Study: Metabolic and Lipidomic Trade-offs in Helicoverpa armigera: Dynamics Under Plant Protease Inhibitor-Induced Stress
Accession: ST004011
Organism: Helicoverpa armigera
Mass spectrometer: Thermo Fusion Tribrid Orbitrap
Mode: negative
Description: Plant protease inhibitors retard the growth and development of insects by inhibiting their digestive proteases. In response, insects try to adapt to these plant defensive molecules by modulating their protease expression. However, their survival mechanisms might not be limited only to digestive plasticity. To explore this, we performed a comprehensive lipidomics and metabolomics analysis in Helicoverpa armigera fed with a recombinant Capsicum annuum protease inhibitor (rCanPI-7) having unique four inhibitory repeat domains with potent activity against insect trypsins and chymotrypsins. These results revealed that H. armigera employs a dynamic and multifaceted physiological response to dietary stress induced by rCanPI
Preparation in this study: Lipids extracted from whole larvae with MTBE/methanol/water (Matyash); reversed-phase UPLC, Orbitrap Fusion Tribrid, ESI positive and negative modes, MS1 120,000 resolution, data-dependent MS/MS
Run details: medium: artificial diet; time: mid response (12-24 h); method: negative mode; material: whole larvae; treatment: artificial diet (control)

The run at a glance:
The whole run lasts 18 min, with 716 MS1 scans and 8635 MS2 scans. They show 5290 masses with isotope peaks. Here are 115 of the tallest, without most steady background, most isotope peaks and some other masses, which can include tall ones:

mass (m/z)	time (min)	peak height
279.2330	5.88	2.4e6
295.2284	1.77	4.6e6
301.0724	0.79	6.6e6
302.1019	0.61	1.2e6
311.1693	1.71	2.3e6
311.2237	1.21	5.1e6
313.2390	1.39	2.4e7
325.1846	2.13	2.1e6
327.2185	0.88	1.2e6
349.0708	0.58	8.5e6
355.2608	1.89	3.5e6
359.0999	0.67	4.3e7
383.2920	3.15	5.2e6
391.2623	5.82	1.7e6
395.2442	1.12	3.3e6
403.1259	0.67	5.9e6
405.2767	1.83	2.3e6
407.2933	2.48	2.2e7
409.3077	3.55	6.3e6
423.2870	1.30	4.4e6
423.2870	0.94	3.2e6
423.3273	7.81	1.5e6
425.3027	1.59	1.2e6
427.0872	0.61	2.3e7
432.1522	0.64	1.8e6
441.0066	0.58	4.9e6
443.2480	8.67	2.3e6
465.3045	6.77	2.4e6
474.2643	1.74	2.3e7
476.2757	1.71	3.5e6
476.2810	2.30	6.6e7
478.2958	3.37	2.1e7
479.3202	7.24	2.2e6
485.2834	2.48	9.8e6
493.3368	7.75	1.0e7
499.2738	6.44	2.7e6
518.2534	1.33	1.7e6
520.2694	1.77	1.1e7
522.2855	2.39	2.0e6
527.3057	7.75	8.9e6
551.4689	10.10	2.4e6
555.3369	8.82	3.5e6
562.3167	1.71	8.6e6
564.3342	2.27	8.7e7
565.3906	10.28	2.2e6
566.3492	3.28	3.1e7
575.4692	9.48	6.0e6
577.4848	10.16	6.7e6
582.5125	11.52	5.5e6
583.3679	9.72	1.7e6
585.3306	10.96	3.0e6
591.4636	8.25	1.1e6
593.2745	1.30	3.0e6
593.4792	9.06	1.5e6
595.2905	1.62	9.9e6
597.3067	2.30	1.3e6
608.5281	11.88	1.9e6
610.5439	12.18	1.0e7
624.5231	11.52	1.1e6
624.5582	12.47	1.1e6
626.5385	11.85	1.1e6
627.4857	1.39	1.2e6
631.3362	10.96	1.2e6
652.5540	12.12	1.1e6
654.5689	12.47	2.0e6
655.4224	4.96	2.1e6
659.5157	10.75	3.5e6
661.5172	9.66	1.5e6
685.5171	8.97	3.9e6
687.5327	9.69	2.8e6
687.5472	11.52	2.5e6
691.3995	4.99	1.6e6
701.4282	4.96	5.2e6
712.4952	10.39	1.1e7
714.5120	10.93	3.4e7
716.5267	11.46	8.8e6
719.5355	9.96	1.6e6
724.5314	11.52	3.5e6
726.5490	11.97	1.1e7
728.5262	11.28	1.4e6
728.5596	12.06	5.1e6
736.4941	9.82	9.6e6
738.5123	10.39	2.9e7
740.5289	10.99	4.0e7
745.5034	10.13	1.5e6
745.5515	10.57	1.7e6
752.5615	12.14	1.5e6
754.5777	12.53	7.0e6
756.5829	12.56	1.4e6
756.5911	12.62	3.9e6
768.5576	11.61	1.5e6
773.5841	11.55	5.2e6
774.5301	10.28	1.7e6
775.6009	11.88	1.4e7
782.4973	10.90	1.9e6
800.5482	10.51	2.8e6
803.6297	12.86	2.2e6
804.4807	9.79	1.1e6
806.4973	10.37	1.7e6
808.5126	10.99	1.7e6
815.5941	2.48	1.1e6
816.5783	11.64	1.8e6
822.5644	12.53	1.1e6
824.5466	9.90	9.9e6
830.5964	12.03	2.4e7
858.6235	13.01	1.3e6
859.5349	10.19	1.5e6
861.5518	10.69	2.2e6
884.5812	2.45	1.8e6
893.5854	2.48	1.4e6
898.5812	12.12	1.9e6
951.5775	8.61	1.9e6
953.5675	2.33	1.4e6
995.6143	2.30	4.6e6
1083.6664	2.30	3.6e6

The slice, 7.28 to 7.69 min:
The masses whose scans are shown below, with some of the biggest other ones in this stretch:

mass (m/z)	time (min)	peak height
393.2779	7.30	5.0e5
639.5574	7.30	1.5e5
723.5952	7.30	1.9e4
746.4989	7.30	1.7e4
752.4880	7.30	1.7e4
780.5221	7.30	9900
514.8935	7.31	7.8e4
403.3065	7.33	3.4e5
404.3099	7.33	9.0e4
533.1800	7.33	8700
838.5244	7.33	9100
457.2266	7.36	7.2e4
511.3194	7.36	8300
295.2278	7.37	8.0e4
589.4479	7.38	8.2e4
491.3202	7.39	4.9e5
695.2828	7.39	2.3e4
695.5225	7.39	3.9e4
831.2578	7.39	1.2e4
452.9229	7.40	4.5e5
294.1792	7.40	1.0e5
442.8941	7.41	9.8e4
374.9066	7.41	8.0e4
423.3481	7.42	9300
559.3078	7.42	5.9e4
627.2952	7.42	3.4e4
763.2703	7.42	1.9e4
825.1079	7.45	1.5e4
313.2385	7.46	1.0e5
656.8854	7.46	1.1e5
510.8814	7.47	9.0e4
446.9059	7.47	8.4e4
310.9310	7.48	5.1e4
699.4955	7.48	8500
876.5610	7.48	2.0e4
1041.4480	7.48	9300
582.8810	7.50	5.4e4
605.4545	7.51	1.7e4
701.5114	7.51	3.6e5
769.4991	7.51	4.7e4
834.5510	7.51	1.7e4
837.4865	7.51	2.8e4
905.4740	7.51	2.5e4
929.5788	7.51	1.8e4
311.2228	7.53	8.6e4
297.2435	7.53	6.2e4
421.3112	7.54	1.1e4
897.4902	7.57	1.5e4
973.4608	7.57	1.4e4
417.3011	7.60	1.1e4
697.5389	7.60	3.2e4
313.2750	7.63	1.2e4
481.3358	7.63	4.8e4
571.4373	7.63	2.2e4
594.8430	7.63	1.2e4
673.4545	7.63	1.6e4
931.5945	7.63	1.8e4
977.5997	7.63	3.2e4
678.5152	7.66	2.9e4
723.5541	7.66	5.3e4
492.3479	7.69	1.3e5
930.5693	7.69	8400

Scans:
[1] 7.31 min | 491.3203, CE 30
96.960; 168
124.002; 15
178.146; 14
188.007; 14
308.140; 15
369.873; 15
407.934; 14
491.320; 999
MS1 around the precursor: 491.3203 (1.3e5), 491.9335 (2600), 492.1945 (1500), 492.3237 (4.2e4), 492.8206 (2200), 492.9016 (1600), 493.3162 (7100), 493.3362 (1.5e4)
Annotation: [M-H]- of C29H48O4S; a weak lead is CCC(C=CC(C)C1CCC2C3CC=C4CC(OS(=O)(=O)O)CCC4(C)C3CCC12C)C(C)C or something close to it. Confidence 0.60.
Assigned peaks: 491.320 precursor | 96.960 HO4S-
Structure candidates for C29H48O4S [M-H]-, most likely first: CCC(C=CC(C)C1CCC2C3CC=C4CC(OS(=O)(=O)O)CCC4(C)C3CCC12C)C(C)C 0.20 | Hymenosulfate, CC(=CC(C)C1CCC2C3CC=C4CC(OS(=O)(=O)O)CCC4(C)C3CCC12C)C(C)C(C)C 0.13 | C=C(C)C(C)C(C)CC(C)C1CCC2C3CC=C4CC(OS(=O)(=O)O)CCC4(C)C3CCC12C 0.13 | C=C(C)C(C)C=CC(C)C1CCC2(C)C3CCC4CC(OS(=O)(=O)O)CCC4(C)C3CCC12C 0.03 | not listed 0.51

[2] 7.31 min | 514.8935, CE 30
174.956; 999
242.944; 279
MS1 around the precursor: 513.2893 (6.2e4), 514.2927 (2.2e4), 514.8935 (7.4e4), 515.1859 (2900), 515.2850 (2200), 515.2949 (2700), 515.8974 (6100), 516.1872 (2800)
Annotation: Reads as inorganic or metal-containing ion. A better scan would help confirm this. Confidence 0.78.

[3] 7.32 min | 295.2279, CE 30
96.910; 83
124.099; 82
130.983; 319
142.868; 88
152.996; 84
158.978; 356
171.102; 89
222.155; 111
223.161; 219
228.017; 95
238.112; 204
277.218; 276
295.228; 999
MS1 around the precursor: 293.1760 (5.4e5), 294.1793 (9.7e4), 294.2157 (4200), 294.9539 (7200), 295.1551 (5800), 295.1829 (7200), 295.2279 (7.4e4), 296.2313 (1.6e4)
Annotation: Ion formula C18H31O3-; adduct and structure open. A better scan would help confirm this.

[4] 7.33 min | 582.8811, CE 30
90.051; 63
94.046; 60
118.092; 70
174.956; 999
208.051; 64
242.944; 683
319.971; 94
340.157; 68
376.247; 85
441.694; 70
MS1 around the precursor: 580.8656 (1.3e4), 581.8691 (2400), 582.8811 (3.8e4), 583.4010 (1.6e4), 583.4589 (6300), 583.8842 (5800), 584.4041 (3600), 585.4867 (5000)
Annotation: Reads as inorganic or metal-containing ion. Confidence 0.65.

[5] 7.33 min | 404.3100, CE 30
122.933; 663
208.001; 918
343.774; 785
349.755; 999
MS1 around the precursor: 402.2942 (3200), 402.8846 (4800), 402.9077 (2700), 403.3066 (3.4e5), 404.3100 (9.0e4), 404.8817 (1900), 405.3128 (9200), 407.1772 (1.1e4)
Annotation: Tentative composition C22H43O6-. The selected precursor is its M+1 isotope peak.

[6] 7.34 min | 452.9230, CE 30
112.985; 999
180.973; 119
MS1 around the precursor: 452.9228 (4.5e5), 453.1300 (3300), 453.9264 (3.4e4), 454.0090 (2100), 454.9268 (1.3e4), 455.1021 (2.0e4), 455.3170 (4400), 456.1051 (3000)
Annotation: Likely salt cluster ion: C7H7O14Na6-. Confidence 0.96.

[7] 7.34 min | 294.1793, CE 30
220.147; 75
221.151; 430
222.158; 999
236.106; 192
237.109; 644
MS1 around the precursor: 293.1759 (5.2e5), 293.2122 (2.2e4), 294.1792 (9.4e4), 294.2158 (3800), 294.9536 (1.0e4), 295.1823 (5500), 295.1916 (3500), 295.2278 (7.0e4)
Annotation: Ion formula C17H25O4-; adduct and structure open. The selected precursor is its M+1 isotope peak.

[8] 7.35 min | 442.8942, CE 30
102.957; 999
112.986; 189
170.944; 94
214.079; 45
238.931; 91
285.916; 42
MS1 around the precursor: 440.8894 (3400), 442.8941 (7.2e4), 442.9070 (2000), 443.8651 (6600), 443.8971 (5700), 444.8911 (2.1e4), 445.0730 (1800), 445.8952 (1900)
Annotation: Reads as inorganic or metal-containing ion. Confidence 0.80.

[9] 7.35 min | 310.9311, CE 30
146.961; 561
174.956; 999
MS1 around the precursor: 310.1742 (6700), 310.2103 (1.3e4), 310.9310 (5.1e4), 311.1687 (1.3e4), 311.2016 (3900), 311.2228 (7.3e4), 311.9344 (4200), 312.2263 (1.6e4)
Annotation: Reads as inorganic or metal-containing ion. Confidence 0.65. The spectrum may be mixed.

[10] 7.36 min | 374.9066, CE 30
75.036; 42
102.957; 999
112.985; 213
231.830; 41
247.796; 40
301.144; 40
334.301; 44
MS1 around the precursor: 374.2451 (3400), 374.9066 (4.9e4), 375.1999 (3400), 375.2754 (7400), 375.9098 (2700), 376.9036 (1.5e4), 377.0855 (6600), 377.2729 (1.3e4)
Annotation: Reads as inorganic or metal-containing ion. Confidence 0.65.

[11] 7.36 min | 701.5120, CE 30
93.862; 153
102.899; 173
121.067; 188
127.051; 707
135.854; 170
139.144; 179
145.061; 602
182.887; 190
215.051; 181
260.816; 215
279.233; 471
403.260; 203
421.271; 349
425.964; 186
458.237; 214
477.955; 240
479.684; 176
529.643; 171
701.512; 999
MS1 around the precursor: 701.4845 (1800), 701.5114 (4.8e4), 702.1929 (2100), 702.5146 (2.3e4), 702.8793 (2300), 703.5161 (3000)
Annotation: Formula candidates: C41H69N2O7-, score 0.35. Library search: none.

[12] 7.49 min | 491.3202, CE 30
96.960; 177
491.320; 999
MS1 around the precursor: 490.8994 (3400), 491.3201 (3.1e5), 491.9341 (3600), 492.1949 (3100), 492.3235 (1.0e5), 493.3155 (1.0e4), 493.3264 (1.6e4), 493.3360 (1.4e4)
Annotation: Likely CCC(C=CC(C)C1CCC2C3CC=C4CC(OS(=O)(=O)O)CCC4(C)C3CCC12C)C(C)C or a close isomer (C29H48O4S, [M-H]-). A better scan would help confirm this. Confidence 0.76.
Assigned peaks: 491.320 precursor | 96.960 HO4S-
Structure candidates for C29H48O4S [M-H]-, most likely first: CCC(C=CC(C)C1CCC2C3CC=C4CC(OS(=O)(=O)O)CCC4(C)C3CCC12C)C(C)C 0.21 | Hymenosulfate, CC(=CC(C)C1CCC2C3CC=C4CC(OS(=O)(=O)O)CCC4(C)C3CCC12C)C(C)C(C)C 0.07 | C=C(C)C(C)C(C)CC(C)C1CCC2C3CC=C4CC(OS(=O)(=O)O)CCC4(C)C3CCC12C 0.07 | CC(C)C(CCC(C)C1CCC2C3CC=C4C5CC5(C)CCC4(C)C3CCC12C)OS(=O)(=O)O 0.05 | C=C(C)C(C)C=CC(C)C1CCC2(C)C3CCC4CC(OS(=O)(=O)O)CCC4(C)C3CCC12C 0.04 | not listed 0.56

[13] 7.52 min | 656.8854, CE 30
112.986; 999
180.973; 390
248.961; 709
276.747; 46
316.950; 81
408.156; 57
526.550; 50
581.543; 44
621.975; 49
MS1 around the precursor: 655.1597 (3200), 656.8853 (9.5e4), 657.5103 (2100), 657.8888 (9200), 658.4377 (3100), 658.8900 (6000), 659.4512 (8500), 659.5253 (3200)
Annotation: Reads as inorganic or metal-containing ion. Confidence 0.80.

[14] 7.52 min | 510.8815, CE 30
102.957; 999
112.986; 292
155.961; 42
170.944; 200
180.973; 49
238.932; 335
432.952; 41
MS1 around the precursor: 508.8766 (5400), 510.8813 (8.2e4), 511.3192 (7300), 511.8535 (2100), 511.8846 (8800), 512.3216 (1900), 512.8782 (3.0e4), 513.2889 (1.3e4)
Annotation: Reads as inorganic or metal-containing ion. Confidence 0.80.

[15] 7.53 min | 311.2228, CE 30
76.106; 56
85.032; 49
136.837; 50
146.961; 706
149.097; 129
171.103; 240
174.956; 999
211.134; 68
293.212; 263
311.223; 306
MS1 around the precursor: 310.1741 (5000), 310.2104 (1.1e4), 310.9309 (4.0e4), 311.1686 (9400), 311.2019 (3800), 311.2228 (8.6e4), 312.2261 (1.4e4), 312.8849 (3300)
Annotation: Tentative composition C18H31O4-. Much of the strong signal is not assigned to this ion.

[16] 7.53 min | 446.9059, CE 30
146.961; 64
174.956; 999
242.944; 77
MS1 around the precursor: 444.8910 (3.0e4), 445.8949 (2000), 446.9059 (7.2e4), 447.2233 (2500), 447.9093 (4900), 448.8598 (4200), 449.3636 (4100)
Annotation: Reads as inorganic or metal-containing ion. A better scan would help confirm this. Confidence 0.78.

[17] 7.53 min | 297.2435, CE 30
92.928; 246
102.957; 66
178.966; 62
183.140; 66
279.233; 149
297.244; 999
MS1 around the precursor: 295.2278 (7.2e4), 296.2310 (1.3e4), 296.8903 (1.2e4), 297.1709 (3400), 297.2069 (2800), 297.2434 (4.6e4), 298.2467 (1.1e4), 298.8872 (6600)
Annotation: Tentative composition C18H33O3-.

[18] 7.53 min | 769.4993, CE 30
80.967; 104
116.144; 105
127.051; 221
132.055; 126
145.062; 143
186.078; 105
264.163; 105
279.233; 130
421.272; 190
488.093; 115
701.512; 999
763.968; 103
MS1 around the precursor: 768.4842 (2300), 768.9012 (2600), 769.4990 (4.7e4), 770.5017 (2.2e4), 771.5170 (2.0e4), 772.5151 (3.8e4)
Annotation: Formula: undetermined. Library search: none.

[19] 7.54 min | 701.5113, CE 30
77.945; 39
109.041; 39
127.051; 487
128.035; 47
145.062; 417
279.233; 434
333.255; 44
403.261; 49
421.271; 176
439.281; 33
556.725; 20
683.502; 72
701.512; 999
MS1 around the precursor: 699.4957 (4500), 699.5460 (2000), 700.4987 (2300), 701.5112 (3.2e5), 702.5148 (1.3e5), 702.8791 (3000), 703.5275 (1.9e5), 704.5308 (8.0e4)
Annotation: Tentative composition C41H69N2O7-. Confidence 0.66.
Assigned peaks: 701.512 precursor | 683.502 C41H67N2O6- | 439.281 C23H39N2O6- | 421.271 C23H37N2O5- | 403.261 C23H35N2O4- | 333.255 C20H33N2O2- | 279.233 C18H31O2- | 145.062 C5H9N2O3- | 128.035 C5H6NO3- | 127.051 C5H7N2O2- | 109.041 C5H5N2O-

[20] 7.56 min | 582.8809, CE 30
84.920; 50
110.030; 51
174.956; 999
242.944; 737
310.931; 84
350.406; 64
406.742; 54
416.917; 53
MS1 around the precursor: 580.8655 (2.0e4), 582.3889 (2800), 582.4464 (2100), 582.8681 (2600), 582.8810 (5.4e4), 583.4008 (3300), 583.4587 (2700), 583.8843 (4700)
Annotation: Reads as inorganic or metal-containing ion. Confidence 0.80.

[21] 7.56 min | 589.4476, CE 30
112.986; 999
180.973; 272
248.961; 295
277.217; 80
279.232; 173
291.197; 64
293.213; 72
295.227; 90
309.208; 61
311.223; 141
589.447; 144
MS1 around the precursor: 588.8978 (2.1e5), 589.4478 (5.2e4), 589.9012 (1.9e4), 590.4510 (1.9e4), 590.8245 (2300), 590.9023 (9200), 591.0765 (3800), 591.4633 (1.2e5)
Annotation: Tentative composition C36H61O6-. Another ion of the same compound would help confirm this. Much of the strong signal is not assigned to this ion. The spectrum may be mixed.

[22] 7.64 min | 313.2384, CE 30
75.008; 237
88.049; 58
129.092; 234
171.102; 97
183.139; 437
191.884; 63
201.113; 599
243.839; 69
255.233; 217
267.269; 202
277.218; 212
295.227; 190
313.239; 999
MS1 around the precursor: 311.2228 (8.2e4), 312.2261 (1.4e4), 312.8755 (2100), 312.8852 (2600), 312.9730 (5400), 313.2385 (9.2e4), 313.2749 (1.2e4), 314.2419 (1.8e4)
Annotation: Ion formula C18H33O4-; adduct and structure open. Confidence 1.00.
Assigned peaks: 313.239 precursor | 295.227 C18H31O3- | 277.218 C18H29O2- | 255.233 C16H31O2- | 201.113 C10H17O4- | 183.139 C11H19O2- | 171.102 C9H15O3- | 129.092 C7H13O2- | 75.008 C2H3O3-

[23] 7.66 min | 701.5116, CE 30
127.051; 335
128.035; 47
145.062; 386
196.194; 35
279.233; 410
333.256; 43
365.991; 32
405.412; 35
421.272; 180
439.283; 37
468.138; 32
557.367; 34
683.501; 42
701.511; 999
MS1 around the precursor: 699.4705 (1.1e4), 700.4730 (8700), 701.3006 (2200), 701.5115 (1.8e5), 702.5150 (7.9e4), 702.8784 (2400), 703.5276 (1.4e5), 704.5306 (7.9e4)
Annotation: Tentative composition C41H69N2O7-. Confidence 0.66.
Assigned peaks: 701.511 precursor | 683.501 C41H67N2O6- | 439.283 C23H39N2O6- | 421.272 C23H37N2O5- | 405.412 C28H53O- | 333.256 C20H33N2O2- | 279.233 C18H31O2- | 145.062 C5H9N2O3- | 128.035 C5H6NO3- | 127.051 C5H7N2O2-

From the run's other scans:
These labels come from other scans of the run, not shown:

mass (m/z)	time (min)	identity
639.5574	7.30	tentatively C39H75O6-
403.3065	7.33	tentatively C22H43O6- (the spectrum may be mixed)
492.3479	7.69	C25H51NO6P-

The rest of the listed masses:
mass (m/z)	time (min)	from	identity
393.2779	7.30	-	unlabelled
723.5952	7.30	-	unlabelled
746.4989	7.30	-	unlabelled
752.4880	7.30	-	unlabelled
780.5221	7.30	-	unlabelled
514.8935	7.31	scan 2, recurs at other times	probably an inorganic or metal-containing ion (perhaps background, or a peak's tail)
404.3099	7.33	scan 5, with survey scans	probably an isotope peak of 403.3065
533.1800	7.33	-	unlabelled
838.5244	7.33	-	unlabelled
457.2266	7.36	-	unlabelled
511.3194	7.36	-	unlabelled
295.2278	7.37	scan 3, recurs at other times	probably C18H31O3- (perhaps background, or a peak's tail)
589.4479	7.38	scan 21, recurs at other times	tentatively C36H61O6- (the spectrum may be mixed) (perhaps background, or a peak's tail)
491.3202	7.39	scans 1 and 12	likely CCC(C=CC(C)C1CCC2C3CC=C4CC(OS(=O)(=O)O)CCC4(C)C3CCC12C)C(C)C or an isomer, C29H48O4S [M-H]-
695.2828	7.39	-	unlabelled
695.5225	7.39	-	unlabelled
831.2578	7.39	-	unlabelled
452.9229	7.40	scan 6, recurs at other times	probably a salt cluster ion (perhaps background, or a peak's tail)
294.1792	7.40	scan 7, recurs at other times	perhaps an isotope peak of C17H25O4- (perhaps background, or a peak's tail)
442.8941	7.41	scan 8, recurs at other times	probably an inorganic or metal-containing ion (perhaps background, or a peak's tail)
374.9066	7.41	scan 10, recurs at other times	probably an inorganic or metal-containing ion (perhaps background, or a peak's tail)
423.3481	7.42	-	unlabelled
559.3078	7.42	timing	probably [M-H+HCOONa]- of the molecule that gives 491.3202 (C29H48O4S)
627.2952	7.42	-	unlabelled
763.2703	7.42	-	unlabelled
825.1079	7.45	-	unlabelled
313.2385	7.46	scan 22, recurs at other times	C18H33O4- (perhaps background, or a peak's tail)
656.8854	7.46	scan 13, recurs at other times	probably an inorganic or metal-containing ion (perhaps background, or a peak's tail)
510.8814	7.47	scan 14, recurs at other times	probably an inorganic or metal-containing ion (perhaps background, or a peak's tail)
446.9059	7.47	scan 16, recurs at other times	probably an inorganic or metal-containing ion (perhaps background, or a peak's tail)
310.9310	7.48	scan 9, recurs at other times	probably an inorganic or metal-containing ion (perhaps background, or a peak's tail)
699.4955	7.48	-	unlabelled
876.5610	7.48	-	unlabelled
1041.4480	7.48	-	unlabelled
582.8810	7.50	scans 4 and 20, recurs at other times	probably an inorganic or metal-containing ion (perhaps background, or a peak's tail)
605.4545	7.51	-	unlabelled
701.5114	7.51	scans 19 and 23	tentatively C41H69N2O7-
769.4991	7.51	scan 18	unlabelled
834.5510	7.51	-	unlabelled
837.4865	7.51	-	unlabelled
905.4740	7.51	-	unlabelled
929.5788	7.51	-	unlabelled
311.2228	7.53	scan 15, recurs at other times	tentatively C18H31O4- (the spectrum may be mixed) (perhaps background, or a peak's tail)
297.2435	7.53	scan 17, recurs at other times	tentatively C18H33O3- (perhaps background, or a peak's tail)
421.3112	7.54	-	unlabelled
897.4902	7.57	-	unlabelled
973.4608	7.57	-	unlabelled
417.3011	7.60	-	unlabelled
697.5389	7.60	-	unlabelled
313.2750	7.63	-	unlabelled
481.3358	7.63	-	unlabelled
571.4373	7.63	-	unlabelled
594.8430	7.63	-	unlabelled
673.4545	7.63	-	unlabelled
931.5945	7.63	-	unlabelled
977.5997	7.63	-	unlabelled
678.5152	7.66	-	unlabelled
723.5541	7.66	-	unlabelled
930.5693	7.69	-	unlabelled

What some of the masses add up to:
- At 7.39 min, 2 masses probably come from one molecule, likely CCC(C=CC(C)C1CCC2C3CC=C4CC(OS(=O)(=O)O)CCC4(C)C3CCC12C)C(C)C or an isomer (C29H48O4S): 491.3202 [M-H]- and 559.3078 [M-H+HCOONa]-.